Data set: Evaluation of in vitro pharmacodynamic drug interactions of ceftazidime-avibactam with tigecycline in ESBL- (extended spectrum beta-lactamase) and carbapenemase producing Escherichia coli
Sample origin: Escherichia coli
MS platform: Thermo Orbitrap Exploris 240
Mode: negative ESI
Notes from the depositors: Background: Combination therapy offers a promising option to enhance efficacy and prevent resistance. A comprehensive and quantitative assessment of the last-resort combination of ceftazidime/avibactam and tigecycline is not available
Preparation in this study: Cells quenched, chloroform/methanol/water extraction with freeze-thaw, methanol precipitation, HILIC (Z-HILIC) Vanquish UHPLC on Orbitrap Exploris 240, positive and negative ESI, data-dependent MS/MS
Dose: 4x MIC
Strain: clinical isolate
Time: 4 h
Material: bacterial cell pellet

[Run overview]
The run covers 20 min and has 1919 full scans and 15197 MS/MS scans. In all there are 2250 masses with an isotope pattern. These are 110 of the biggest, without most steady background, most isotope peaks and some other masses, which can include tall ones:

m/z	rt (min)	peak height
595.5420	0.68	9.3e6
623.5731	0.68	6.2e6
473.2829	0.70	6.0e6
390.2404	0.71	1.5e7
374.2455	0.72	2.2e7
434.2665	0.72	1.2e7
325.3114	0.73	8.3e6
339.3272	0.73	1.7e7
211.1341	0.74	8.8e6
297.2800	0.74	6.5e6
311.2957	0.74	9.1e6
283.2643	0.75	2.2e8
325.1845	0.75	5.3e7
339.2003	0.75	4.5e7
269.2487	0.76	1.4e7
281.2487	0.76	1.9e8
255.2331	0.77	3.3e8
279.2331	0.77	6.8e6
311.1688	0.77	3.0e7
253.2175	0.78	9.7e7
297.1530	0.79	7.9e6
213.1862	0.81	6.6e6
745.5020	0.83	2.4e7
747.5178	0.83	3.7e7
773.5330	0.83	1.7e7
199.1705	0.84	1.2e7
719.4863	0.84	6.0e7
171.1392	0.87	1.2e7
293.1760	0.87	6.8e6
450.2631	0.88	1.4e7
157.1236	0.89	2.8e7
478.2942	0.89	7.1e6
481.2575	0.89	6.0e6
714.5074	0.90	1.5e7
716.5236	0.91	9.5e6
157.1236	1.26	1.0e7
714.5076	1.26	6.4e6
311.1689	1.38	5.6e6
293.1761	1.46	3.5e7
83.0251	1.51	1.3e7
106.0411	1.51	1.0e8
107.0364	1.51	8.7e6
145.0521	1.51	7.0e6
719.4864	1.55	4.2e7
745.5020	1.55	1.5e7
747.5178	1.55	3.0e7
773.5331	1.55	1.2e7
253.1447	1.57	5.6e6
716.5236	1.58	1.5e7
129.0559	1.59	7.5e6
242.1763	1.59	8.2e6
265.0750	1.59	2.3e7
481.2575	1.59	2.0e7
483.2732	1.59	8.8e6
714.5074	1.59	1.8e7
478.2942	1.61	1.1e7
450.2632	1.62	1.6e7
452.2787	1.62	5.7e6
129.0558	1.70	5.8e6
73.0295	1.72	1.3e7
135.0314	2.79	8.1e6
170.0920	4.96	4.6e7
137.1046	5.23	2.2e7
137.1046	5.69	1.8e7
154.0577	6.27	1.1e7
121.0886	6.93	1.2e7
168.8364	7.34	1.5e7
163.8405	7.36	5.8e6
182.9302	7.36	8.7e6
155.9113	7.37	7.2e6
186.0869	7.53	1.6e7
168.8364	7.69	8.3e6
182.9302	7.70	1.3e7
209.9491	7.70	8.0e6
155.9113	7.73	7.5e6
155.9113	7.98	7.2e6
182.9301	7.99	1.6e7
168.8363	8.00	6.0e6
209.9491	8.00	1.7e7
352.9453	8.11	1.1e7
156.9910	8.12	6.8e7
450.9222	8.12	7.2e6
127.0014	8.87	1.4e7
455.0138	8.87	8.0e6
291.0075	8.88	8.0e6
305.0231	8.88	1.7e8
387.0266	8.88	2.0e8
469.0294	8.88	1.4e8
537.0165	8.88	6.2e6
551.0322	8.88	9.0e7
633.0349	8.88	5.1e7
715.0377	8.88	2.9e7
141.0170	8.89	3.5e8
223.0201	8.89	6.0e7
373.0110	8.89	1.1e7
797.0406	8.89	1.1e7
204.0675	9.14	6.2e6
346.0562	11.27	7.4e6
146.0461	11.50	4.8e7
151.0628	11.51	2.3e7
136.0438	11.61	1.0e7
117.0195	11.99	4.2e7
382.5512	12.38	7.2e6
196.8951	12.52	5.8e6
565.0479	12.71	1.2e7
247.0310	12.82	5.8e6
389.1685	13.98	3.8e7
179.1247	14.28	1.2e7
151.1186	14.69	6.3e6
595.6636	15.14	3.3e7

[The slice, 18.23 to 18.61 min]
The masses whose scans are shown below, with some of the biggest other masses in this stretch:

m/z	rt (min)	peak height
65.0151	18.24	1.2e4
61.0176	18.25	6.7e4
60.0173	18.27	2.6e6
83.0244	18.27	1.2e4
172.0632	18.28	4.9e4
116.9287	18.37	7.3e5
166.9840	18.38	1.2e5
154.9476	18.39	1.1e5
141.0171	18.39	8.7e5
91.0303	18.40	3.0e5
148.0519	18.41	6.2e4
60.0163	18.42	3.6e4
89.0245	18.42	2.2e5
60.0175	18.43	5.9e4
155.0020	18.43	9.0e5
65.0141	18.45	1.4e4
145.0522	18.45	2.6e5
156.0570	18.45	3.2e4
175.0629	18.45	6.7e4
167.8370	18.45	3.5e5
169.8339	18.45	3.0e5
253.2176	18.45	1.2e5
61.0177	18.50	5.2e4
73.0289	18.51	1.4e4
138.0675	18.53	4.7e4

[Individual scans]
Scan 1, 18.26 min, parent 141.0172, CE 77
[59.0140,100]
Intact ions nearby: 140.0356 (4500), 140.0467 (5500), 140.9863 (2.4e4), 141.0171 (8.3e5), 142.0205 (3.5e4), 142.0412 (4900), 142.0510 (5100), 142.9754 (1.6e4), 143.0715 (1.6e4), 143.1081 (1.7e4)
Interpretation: Best ion formula, uncertain: C4H6NaO4-. This ion alone may not settle the call.
Assigned peaks:
59.0140 C2H3O2- (C2H3NaO2 lost)

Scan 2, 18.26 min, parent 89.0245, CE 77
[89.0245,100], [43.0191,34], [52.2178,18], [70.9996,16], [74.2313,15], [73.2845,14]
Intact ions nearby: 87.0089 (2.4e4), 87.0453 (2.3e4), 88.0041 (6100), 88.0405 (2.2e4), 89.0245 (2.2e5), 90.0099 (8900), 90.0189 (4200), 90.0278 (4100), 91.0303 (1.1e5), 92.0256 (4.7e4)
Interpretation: The ion is C3H5O3-. This scan alone may not settle the call.

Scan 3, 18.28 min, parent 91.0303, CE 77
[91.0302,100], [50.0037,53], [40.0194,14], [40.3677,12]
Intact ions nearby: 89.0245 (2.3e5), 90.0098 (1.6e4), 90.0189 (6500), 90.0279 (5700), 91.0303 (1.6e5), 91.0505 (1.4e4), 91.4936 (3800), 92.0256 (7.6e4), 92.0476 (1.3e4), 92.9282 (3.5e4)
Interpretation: The ion is C5H3N2-. This scan alone may not settle the call.
Assigned peaks:
91.0302 C5H3N2- (precursor)
50.0037 C3N- (C2H3N lost)

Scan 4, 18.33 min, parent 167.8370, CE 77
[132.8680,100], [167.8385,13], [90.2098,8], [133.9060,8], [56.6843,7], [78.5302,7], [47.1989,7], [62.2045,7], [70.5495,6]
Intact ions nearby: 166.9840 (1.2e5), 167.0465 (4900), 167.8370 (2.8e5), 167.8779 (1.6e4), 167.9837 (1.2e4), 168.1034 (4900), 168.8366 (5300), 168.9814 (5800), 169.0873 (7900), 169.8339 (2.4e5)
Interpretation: Likely inorganic or metal-containing ion. This scan alone may not settle the call.

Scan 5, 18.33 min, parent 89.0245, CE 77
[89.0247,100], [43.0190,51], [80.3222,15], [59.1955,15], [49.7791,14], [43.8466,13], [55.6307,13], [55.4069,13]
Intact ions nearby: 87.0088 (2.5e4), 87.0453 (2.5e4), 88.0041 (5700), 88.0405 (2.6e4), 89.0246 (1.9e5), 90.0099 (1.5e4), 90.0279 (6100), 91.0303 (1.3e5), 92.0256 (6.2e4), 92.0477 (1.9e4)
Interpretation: The ion is C3H5O3-. This scan alone may not settle the call.

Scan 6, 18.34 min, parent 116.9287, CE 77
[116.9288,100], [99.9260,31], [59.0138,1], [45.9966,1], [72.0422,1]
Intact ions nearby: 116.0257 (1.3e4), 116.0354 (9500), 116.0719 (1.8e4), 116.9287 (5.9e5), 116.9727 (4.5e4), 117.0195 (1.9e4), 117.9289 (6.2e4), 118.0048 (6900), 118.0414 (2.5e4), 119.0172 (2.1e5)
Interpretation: Likely inorganic or metal-containing ion.

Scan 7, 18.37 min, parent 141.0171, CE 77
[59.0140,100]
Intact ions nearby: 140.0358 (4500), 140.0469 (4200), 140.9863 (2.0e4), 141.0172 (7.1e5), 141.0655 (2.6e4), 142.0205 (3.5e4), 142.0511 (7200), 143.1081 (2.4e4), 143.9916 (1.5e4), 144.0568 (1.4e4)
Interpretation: Best ion formula, uncertain: C4H6NaO4-. This ion alone may not settle the call.
Assigned peaks:
59.0140 C2H3O2- (C2H3NaO2 lost)

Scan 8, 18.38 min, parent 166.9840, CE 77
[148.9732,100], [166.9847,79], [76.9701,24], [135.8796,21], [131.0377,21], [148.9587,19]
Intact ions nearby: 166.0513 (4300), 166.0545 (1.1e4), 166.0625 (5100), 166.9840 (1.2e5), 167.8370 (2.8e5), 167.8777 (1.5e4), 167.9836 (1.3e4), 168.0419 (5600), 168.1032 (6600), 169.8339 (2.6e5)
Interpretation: Best ion formula, uncertain: C4H7O3S2-. This scan alone may not settle the call.
Assigned peaks:
166.9847 C4H7O3S2- (precursor)
148.9732 C4H5O2S2- (H2O lost)
76.9701 CHO2S- (C3H6OS lost)

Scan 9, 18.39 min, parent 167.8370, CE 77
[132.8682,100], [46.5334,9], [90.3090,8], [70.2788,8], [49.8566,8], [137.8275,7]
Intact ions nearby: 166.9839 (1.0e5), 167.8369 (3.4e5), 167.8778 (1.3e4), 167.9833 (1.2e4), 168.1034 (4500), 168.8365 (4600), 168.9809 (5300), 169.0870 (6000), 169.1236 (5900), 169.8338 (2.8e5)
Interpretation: Likely inorganic or metal-containing ion. This scan alone may not settle the call.

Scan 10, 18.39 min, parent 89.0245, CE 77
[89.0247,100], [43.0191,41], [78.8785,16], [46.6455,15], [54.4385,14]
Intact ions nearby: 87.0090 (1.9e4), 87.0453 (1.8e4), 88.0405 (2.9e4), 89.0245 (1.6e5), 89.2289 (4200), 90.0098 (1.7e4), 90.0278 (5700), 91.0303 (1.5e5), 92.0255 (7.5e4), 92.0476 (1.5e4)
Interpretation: The ion is C3H5O3-. This scan alone may not settle the call.

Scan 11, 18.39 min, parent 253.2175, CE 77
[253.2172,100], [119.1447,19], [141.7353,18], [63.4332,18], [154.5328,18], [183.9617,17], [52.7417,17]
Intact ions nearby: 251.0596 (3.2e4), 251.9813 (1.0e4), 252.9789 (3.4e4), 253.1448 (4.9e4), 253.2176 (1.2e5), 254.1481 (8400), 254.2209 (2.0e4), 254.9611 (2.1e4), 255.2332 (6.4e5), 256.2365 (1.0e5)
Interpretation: The ion is C16H29O2-. This scan alone may not settle the call. Some main peaks are unassigned, so the spectrum may be mixed.

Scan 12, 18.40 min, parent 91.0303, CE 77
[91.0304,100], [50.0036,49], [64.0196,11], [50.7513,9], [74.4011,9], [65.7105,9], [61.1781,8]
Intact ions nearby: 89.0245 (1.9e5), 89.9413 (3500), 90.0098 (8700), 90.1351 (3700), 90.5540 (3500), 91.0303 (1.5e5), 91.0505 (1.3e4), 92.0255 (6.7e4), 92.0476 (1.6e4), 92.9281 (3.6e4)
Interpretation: C5H3N2-; most likely C5H4N2 as [M-H]-. No structure assigned.
Chance of each structure for C5H4N2 [M-H]-:
Pyrrole-2-carbonitrile, N#Cc1ccc[nH]1 (11%)
1H-pyrrole-3-carbonitrile, N#Cc1cc[nH]c1 (7%)
pent-2-enedinitrile, N#CC=CCC#N (3%)
other (79%)
Assigned peaks:
91.0304 C5H3N2- (precursor)
64.0196 C4H2N- (HCN lost)
50.0036 C3N- (C2H3N lost)

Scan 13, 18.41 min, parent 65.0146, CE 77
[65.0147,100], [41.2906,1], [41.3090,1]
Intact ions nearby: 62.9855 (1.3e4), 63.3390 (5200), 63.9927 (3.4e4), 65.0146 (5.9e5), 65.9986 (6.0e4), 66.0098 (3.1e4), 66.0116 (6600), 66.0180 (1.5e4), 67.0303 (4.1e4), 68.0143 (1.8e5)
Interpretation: The ion is C3HN2-. This scan alone may not settle the call.

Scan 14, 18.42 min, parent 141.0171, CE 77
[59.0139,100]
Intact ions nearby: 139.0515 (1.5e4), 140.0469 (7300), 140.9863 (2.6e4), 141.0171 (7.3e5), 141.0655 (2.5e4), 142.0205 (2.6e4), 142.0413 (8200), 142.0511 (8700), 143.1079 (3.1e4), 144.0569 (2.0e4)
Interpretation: Best ion formula, uncertain: C4H6NaO4-. This ion alone may not settle the call.
Assigned peaks:
59.0139 C2H3O2- (C2H3NaO2 lost)

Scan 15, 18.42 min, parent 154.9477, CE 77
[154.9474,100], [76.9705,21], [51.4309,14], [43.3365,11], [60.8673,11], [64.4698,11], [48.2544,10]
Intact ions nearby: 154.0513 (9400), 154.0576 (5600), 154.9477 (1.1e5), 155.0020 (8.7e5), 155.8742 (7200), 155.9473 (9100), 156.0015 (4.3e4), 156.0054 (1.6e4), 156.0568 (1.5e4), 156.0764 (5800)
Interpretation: Best ion formula, uncertain: C2H3O4S2-. This scan alone may not settle the call. The spectrum may be mixed.

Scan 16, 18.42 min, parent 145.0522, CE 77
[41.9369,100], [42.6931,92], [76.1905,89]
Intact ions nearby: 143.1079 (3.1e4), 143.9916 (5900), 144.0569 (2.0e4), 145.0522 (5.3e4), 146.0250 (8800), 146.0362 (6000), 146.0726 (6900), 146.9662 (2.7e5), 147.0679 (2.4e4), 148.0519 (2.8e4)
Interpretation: The ion is C7H5N4-. This scan alone may not settle the call. Some main peaks are unassigned, so the spectrum may be mixed.

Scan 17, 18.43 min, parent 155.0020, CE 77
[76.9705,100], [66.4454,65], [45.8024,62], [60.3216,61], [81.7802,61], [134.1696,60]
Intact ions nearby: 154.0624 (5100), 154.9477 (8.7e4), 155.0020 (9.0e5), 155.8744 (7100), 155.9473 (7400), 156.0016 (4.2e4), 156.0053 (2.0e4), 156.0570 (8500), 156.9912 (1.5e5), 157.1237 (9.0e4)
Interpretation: Best ion formula, uncertain: C3H7O5S-. This scan alone may not settle the call.

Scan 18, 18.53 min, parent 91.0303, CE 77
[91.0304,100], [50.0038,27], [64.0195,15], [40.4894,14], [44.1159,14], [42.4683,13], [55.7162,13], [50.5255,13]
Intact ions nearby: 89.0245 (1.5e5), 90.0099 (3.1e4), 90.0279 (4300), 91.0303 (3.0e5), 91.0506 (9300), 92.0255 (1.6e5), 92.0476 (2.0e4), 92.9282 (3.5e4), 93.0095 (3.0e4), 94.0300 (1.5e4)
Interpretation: C5H3N2-; most likely C5H4N2 as [M-H]-. No structure assigned.

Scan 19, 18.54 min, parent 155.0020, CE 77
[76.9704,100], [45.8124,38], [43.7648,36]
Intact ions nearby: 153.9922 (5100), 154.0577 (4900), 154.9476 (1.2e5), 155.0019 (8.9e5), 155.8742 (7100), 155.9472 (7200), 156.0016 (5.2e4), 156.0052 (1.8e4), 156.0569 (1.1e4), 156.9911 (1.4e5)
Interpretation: The ion is C3H7O5S-. This scan alone may not settle the call.
Assigned peaks:
76.9704 CHO2S- (C2H6O3 lost)

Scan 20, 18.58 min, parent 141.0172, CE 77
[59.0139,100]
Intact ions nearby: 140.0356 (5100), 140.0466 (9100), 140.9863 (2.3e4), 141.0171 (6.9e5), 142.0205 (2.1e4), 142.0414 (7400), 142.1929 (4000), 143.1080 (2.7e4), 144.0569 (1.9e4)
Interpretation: Best ion formula, uncertain: C4H6NaO4-. This ion alone may not settle the call.
Assigned peaks:
59.0139 C2H3O2- (C2H3NaO2 lost)

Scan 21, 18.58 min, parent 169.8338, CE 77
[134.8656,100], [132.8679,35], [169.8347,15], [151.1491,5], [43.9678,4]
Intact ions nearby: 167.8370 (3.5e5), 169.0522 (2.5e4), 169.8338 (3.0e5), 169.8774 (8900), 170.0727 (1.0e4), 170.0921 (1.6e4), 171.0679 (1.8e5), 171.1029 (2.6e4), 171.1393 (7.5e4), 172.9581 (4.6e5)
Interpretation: Likely inorganic or metal-containing ion.

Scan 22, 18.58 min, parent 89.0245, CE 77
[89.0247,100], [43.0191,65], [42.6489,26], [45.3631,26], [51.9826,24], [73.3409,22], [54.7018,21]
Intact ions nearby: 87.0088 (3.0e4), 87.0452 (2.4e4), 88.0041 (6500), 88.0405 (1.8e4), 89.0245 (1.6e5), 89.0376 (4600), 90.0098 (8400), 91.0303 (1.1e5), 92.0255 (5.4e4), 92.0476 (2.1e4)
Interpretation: The ion is C3H5O3-. This scan alone may not settle the call.

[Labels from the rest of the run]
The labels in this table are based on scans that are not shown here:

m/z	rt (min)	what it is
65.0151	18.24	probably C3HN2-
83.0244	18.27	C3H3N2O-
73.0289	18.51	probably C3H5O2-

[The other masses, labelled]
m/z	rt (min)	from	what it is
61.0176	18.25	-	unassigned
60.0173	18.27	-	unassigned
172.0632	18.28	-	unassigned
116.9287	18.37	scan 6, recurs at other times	probably an inorganic or metal-containing ion (perhaps background, or a peak's tail)
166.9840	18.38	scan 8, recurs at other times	tentatively C4H7O3S2- (perhaps background, or a peak's tail)
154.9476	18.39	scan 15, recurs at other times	tentatively C2H3O4S2- (the spectrum may be mixed) (perhaps background, or a peak's tail)
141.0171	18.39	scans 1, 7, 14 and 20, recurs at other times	tentatively C4H6NaO4- (perhaps background, or a peak's tail)
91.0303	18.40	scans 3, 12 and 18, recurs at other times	probably C5H4N2 [M-H]- (perhaps background, or a peak's tail)
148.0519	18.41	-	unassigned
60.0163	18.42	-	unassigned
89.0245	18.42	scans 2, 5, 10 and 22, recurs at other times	probably C3H5O3- (perhaps background, or a peak's tail)
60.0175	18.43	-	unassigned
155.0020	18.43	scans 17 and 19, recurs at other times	tentatively C3H7O5S- (perhaps background, or a peak's tail)
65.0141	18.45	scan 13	probably C3HN2-
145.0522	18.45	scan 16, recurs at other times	probably C7H5N4- (the spectrum may be mixed) (perhaps background, or a peak's tail)
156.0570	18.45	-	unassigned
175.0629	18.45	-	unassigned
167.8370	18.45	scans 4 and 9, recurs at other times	probably an inorganic or metal-containing ion (perhaps background, or a peak's tail)
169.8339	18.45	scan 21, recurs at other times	probably an inorganic or metal-containing ion (perhaps background, or a peak's tail)
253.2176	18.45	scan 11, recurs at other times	probably C16H29O2- (the spectrum may be mixed) (perhaps background, or a peak's tail)
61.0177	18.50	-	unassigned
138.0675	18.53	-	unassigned